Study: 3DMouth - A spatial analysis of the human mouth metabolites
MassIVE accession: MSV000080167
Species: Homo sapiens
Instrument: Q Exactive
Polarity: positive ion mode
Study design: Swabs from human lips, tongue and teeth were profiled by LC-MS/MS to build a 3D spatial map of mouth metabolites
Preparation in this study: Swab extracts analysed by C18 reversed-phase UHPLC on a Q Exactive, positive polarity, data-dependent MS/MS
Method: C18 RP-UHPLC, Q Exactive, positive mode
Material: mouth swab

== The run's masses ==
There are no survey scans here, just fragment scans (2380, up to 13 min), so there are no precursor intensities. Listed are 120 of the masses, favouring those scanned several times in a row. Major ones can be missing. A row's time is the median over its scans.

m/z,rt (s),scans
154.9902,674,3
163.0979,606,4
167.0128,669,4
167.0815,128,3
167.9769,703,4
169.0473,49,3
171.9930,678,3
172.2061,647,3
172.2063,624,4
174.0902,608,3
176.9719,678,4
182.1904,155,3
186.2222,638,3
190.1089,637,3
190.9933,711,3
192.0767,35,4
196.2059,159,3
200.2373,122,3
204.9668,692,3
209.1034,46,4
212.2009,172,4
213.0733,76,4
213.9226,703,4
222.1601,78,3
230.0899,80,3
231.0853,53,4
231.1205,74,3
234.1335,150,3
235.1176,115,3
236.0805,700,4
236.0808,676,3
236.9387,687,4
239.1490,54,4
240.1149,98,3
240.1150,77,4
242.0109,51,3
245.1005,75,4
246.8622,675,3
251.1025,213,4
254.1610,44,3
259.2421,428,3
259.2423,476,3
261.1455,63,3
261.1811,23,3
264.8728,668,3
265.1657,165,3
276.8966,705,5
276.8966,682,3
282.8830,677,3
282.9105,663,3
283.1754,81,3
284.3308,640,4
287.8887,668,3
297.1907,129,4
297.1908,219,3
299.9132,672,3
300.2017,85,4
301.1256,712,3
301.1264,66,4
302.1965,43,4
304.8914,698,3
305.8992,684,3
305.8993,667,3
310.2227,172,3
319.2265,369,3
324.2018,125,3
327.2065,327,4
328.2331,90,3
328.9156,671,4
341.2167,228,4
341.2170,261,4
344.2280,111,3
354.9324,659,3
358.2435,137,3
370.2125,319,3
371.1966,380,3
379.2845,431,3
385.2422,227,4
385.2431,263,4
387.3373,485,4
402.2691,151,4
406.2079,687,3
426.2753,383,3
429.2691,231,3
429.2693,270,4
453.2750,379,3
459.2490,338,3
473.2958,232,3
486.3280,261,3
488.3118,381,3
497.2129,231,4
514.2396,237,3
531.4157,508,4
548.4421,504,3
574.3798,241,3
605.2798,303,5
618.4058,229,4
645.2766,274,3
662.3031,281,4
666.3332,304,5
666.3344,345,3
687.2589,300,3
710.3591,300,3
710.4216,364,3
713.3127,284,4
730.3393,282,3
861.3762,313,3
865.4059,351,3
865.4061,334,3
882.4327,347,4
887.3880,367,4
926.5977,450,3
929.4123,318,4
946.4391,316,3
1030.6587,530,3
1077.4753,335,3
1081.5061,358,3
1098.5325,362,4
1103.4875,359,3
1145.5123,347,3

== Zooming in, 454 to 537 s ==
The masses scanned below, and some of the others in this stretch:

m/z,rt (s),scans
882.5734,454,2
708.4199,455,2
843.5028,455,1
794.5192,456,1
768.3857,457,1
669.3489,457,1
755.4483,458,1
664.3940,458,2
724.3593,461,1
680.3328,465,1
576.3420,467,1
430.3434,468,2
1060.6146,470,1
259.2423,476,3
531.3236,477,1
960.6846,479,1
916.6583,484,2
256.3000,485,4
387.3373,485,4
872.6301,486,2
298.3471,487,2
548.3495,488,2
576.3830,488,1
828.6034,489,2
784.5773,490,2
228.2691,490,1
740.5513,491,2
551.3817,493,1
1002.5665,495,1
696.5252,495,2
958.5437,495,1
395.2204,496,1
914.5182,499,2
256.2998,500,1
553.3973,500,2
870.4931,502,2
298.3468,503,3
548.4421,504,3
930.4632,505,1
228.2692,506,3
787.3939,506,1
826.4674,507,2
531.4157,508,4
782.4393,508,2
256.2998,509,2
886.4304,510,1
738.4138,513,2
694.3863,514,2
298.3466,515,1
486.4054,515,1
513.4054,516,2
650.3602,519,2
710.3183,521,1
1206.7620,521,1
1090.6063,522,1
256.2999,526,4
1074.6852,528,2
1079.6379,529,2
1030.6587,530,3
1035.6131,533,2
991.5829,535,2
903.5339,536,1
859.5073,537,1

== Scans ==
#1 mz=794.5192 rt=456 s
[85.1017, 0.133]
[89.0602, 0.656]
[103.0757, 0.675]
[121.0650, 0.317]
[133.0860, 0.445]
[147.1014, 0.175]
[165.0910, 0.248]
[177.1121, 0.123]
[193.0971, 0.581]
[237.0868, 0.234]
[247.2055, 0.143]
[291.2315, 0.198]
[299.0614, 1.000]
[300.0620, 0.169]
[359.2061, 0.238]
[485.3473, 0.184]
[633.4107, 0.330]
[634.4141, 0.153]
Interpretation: Low-mass fragments fit 89.0602 C4H9O2+, 85.1017 C6H13+. Often a marker: 89.0602 (polyethylene glycol unit); isomers are possible.

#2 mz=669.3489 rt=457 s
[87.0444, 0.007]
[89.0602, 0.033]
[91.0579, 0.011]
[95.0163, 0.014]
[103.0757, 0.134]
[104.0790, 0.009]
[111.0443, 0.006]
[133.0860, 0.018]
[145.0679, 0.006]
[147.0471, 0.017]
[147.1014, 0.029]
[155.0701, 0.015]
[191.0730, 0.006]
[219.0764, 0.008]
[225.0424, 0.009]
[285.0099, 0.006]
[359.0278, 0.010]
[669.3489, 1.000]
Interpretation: Ion formula probably C29H58KO14+. (p = 0.66).
Ranked candidates for C29H58O14 [M+K]+: 0.07 COCCOCCOCCOCCOCCOCCOCCOCCOCCOCCOCCOCC(=O)OC(C)(C)C; 0.07 C=COCCOCCOCCOCCOCCOCCOCCOCCOCCOCCOCCOCCOCCOC; 0.03 COCCOCCOCCOCCOCCOCCOCCOCCOCCOCCOCCOCCOC(=O)C(C)C; 0.83 none of these

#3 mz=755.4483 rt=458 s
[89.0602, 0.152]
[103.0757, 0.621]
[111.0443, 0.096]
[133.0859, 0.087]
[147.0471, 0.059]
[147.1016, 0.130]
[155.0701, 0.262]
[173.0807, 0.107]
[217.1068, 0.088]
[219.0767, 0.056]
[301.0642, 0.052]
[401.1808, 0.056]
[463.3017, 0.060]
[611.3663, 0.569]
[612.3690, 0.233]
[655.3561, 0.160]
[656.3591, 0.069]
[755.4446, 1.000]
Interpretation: Low-mass fragments fit 89.0602 C4H9O2+. Often a marker: 89.0602 (polyethylene glycol unit); isomers are possible.

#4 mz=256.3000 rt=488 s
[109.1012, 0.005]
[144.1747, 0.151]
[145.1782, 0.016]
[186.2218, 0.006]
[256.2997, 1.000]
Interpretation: The ion is C17H38N+. (p = 1.00) Class: Organonitrogen compounds.

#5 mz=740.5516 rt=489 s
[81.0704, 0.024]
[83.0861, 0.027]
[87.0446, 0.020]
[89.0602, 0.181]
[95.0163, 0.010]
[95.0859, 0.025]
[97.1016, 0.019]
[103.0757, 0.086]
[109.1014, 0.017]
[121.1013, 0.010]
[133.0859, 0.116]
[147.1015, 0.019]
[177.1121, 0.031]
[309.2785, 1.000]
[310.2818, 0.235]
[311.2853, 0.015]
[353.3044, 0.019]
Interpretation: Ion C38H78NO12+, likely [M+NH4]+ of C38H74O12; structure open. (p = 1.00). Class: Fatty Acyls.
Ranked candidates for C38H74O12 [M+NH4]+: 0.22 CCCCCCCCC=CCCCCCCCC(=O)OCCOCCOCCOCCOCCOCCOCCOCCOCCOCCO (in silico); 0.78 none of these

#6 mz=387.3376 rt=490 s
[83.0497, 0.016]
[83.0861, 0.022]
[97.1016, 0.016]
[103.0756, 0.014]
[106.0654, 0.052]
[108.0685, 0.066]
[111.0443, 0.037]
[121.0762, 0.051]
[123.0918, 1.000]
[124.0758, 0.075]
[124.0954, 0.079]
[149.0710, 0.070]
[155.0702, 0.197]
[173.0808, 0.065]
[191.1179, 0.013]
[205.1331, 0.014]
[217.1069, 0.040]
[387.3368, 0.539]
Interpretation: Ion C25H43N2O+, likely [M+H]+ of C25H42N2O; structure open. (p = 0.96) Class: Benzene and substituted derivatives.

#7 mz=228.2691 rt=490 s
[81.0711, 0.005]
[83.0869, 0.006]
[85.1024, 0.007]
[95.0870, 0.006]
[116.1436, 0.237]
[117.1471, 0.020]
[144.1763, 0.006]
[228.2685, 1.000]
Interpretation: The ion is C15H34N+. (p = 0.98) Class: Organonitrogen compounds.

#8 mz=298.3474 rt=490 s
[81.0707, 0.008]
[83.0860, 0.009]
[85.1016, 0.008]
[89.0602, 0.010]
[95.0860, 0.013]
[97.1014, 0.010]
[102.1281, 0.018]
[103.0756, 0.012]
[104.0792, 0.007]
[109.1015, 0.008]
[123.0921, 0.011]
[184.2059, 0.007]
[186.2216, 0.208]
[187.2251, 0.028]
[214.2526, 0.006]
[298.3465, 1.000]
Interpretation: The ion is C20H44N+. (p = 0.97) Class: Organonitrogen compounds.

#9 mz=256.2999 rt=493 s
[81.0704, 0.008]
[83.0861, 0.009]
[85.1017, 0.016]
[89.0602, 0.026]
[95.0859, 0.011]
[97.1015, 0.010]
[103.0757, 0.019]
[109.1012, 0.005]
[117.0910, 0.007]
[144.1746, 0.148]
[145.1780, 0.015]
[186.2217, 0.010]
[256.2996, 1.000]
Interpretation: The ion is C17H38N+. (p = 1.00) Class: Organonitrogen compounds.

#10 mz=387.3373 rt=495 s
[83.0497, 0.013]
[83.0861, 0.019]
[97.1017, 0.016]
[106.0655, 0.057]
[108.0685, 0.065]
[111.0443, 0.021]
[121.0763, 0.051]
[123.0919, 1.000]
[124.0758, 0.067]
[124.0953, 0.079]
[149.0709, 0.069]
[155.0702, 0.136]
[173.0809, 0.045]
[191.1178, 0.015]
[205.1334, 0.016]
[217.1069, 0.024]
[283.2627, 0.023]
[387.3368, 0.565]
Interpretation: Ion C25H43N2O+, likely [M+H]+ of C25H42N2O; structure open. (p = 0.96) Class: Benzene and substituted derivatives.

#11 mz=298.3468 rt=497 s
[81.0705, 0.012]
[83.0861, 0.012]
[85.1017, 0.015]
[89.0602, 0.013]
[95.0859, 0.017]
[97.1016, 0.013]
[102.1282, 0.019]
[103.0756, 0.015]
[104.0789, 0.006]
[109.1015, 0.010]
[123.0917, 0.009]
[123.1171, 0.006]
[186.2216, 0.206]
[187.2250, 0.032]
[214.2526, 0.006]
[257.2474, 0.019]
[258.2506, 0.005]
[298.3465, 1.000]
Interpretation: The ion is C20H44N+. (p = 0.97) Class: Organonitrogen compounds.

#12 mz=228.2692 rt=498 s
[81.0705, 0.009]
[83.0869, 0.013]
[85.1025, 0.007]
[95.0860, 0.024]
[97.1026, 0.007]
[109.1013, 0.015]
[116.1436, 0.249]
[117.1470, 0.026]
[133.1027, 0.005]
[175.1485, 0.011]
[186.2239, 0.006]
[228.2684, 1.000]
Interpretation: The ion is C15H34N+. (p = 0.98) Class: Organonitrogen compounds.

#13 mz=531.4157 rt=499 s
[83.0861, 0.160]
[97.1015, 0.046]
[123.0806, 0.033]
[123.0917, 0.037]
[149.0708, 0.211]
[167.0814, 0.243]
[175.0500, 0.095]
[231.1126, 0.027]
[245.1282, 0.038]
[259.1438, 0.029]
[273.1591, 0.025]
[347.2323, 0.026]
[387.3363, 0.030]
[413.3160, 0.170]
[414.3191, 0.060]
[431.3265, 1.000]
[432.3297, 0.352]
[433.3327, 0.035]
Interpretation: Ion C32H55N2O4+, likely [M+H]+ of C32H54N2O4; structure open. (p = 0.90)

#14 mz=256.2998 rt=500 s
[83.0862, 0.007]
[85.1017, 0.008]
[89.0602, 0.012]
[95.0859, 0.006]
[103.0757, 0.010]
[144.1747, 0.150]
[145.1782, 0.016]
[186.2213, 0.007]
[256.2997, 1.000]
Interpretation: The ion is C17H38N+. (p = 1.00) Class: Organonitrogen compounds.

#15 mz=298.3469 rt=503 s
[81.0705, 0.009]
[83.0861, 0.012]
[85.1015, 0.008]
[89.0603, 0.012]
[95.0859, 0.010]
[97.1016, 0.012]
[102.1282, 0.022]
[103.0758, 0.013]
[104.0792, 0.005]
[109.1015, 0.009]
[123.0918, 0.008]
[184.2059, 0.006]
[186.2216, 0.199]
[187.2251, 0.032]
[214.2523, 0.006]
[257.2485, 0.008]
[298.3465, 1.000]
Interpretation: The ion is C20H44N+. (p = 0.97) Class: Organonitrogen compounds.

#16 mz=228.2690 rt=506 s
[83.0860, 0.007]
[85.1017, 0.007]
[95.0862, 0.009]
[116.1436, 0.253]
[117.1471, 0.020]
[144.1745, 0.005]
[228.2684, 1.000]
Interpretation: The ion is C15H34N+. (p = 0.98) Class: Organonitrogen compounds.

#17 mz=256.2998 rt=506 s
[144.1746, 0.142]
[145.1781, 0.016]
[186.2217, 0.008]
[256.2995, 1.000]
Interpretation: The ion is C17H38N+. (p = 1.00) Class: Organonitrogen compounds.

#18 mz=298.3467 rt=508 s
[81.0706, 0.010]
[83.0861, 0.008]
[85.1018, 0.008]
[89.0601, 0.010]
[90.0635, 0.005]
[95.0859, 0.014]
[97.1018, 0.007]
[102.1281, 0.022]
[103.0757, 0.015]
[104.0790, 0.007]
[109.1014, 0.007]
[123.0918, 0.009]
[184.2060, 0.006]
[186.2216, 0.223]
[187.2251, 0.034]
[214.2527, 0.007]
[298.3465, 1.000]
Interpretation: The ion is C20H44N+. (p = 0.97) Class: Organonitrogen compounds.

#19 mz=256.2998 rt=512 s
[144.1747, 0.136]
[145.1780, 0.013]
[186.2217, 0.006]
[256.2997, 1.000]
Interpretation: The ion is C17H38N+. (p = 1.00) Class: Organonitrogen compounds.

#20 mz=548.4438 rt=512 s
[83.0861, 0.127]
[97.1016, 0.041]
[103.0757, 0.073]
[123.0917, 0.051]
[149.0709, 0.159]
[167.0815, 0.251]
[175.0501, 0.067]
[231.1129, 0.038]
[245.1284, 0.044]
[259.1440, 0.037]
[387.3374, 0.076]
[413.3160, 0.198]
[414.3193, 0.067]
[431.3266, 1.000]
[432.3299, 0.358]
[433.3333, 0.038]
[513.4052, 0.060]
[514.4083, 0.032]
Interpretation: This mass peaks at the same time as that of scan 13, and the two masses fit one molecule, C32H54N2O4, as [M+H]+ there and [M+NH4]+ here. The ion is then C32H58N3O4+.

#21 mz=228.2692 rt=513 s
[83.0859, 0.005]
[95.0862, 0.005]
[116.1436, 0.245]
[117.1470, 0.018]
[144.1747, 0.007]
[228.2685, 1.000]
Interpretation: The ion is C15H34N+. (p = 0.98) Class: Organonitrogen compounds.

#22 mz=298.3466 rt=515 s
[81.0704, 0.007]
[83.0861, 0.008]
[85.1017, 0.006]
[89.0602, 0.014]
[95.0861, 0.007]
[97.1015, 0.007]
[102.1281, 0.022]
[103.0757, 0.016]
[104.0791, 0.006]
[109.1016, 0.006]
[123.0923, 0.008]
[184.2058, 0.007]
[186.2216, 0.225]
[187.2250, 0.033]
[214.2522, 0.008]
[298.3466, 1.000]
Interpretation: The ion is C20H44N+. (p = 0.97) Class: Organonitrogen compounds.

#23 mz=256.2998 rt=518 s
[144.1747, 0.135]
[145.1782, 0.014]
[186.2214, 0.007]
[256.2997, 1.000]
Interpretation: The ion is C17H38N+. (p = 1.00) Class: Organonitrogen compounds.

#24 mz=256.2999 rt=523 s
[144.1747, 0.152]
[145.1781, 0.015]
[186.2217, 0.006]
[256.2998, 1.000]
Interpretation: The ion is C17H38N+. (p = 1.00) Class: Organonitrogen compounds.

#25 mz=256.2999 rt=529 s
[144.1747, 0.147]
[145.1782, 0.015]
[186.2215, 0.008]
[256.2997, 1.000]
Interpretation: The ion is C17H38N+. (p = 1.00) Class: Organonitrogen compounds.

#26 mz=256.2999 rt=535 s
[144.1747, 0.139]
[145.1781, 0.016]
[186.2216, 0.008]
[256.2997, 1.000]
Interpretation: The ion is C17H38N+. (p = 1.00) Class: Organonitrogen compounds.

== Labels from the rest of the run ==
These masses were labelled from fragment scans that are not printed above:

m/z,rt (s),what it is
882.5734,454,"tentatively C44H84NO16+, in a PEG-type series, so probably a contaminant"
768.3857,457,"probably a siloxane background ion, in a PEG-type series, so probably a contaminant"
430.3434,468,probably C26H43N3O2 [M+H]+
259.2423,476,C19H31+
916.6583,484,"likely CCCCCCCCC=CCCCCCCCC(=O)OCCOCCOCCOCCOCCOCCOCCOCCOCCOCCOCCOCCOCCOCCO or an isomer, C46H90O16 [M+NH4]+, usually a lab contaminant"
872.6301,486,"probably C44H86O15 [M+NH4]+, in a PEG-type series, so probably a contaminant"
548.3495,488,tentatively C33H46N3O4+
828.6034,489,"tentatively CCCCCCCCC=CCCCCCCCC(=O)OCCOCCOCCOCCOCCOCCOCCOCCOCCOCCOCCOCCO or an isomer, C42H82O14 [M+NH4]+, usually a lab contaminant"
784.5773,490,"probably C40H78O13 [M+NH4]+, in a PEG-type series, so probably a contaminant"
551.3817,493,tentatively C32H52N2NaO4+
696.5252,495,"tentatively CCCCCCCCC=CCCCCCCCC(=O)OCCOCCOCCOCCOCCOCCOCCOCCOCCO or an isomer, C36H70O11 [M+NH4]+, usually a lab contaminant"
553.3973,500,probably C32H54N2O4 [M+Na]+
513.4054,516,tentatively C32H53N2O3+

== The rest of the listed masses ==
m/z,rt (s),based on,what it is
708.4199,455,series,"probably a PEG-type polymer or detergent, in a series with steps of C2H4O"
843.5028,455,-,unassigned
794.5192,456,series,"probably a PEG-type polymer or detergent, in a series with steps of C2H4O"
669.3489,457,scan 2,"tentatively C29H58KO14+, in a PEG-type series, so probably a contaminant"
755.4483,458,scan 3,unassigned
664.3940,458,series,"probably a PEG-type polymer or detergent, in a series with steps of C2H4O"
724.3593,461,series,"probably a PEG-type polymer or detergent, in a series with steps of C2H4O"
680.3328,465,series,"probably a PEG-type polymer or detergent, in a series with steps of C2H4O"
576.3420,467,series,"probably a PEG-type polymer or detergent, in a series with steps of C2H4O"
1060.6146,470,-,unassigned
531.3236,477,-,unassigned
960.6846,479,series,"probably a PEG-type polymer or detergent, in a series with steps of C2H4O"
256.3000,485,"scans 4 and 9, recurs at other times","C17H38N+ (perhaps background, or a peak's tail)"
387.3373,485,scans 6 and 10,probably C25H42N2O [M+H]+
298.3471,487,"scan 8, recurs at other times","C20H44N+ (perhaps background, or a peak's tail)"
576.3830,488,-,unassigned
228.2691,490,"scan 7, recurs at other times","C15H34N+ (perhaps background, or a peak's tail)"
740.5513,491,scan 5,"probably C38H74O12 [M+NH4]+, in a PEG-type series, so probably a contaminant"
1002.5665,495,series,"probably a PEG-type polymer or detergent, in a series with steps of C2H4O"
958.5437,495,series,"probably a PEG-type polymer or detergent, in a series with steps of C2H4O"
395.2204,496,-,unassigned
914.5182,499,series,"probably a PEG-type polymer or detergent, in a series with steps of C2H4O"
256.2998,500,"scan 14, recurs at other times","C17H38N+ (perhaps background, or a peak's tail)"
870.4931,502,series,"probably a PEG-type polymer or detergent, in a series with steps of C2H4O"
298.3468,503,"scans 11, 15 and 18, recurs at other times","C20H44N+ (perhaps background, or a peak's tail)"
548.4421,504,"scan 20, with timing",probably [M+NH4]+ of the molecule that gives 531.4157 (C32H54N2O4)
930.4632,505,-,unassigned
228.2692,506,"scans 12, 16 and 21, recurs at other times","C15H34N+ (perhaps background, or a peak's tail)"
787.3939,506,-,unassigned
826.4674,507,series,"probably a PEG-type polymer or detergent, in a series with steps of C2H4O"
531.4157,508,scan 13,probably C32H54N2O4 [M+H]+
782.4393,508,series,"probably a PEG-type polymer or detergent, in a series with steps of C2H4O"
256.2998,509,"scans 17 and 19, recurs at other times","C17H38N+ (perhaps background, or a peak's tail)"
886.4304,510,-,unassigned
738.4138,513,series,"probably a PEG-type polymer or detergent, in a series with steps of C2H4O"
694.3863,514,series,"probably a PEG-type polymer or detergent, in a series with steps of C2H4O"
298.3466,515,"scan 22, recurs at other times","C20H44N+ (perhaps background, or a peak's tail)"
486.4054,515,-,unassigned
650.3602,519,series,"probably a PEG-type polymer or detergent, in a series with steps of C2H4O"
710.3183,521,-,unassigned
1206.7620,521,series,"probably a PEG-type polymer or detergent, in a series with steps of C2H4O"
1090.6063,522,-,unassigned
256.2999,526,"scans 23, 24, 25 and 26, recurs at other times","C17H38N+ (perhaps background, or a peak's tail)"
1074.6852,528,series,"probably a PEG-type polymer or detergent, in a series with steps of C2H4O"
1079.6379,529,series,"probably a PEG-type polymer or detergent, in a series with steps of C2H4O"
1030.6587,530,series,"probably a PEG-type polymer or detergent, in a series with steps of C2H4O"
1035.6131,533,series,"probably a PEG-type polymer or detergent, in a series with steps of C2H4O"
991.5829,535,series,"probably a PEG-type polymer or detergent, in a series with steps of C2H4O"
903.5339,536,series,"probably a PEG-type polymer or detergent, in a series with steps of C2H4O"
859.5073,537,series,"probably a PEG-type polymer or detergent, in a series with steps of C2H4O"

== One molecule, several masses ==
- At 508 s, 2 masses probably come from one molecule, C32H54N2O4: 531.4157 [M+H]+ and 548.4421 [M+NH4]+.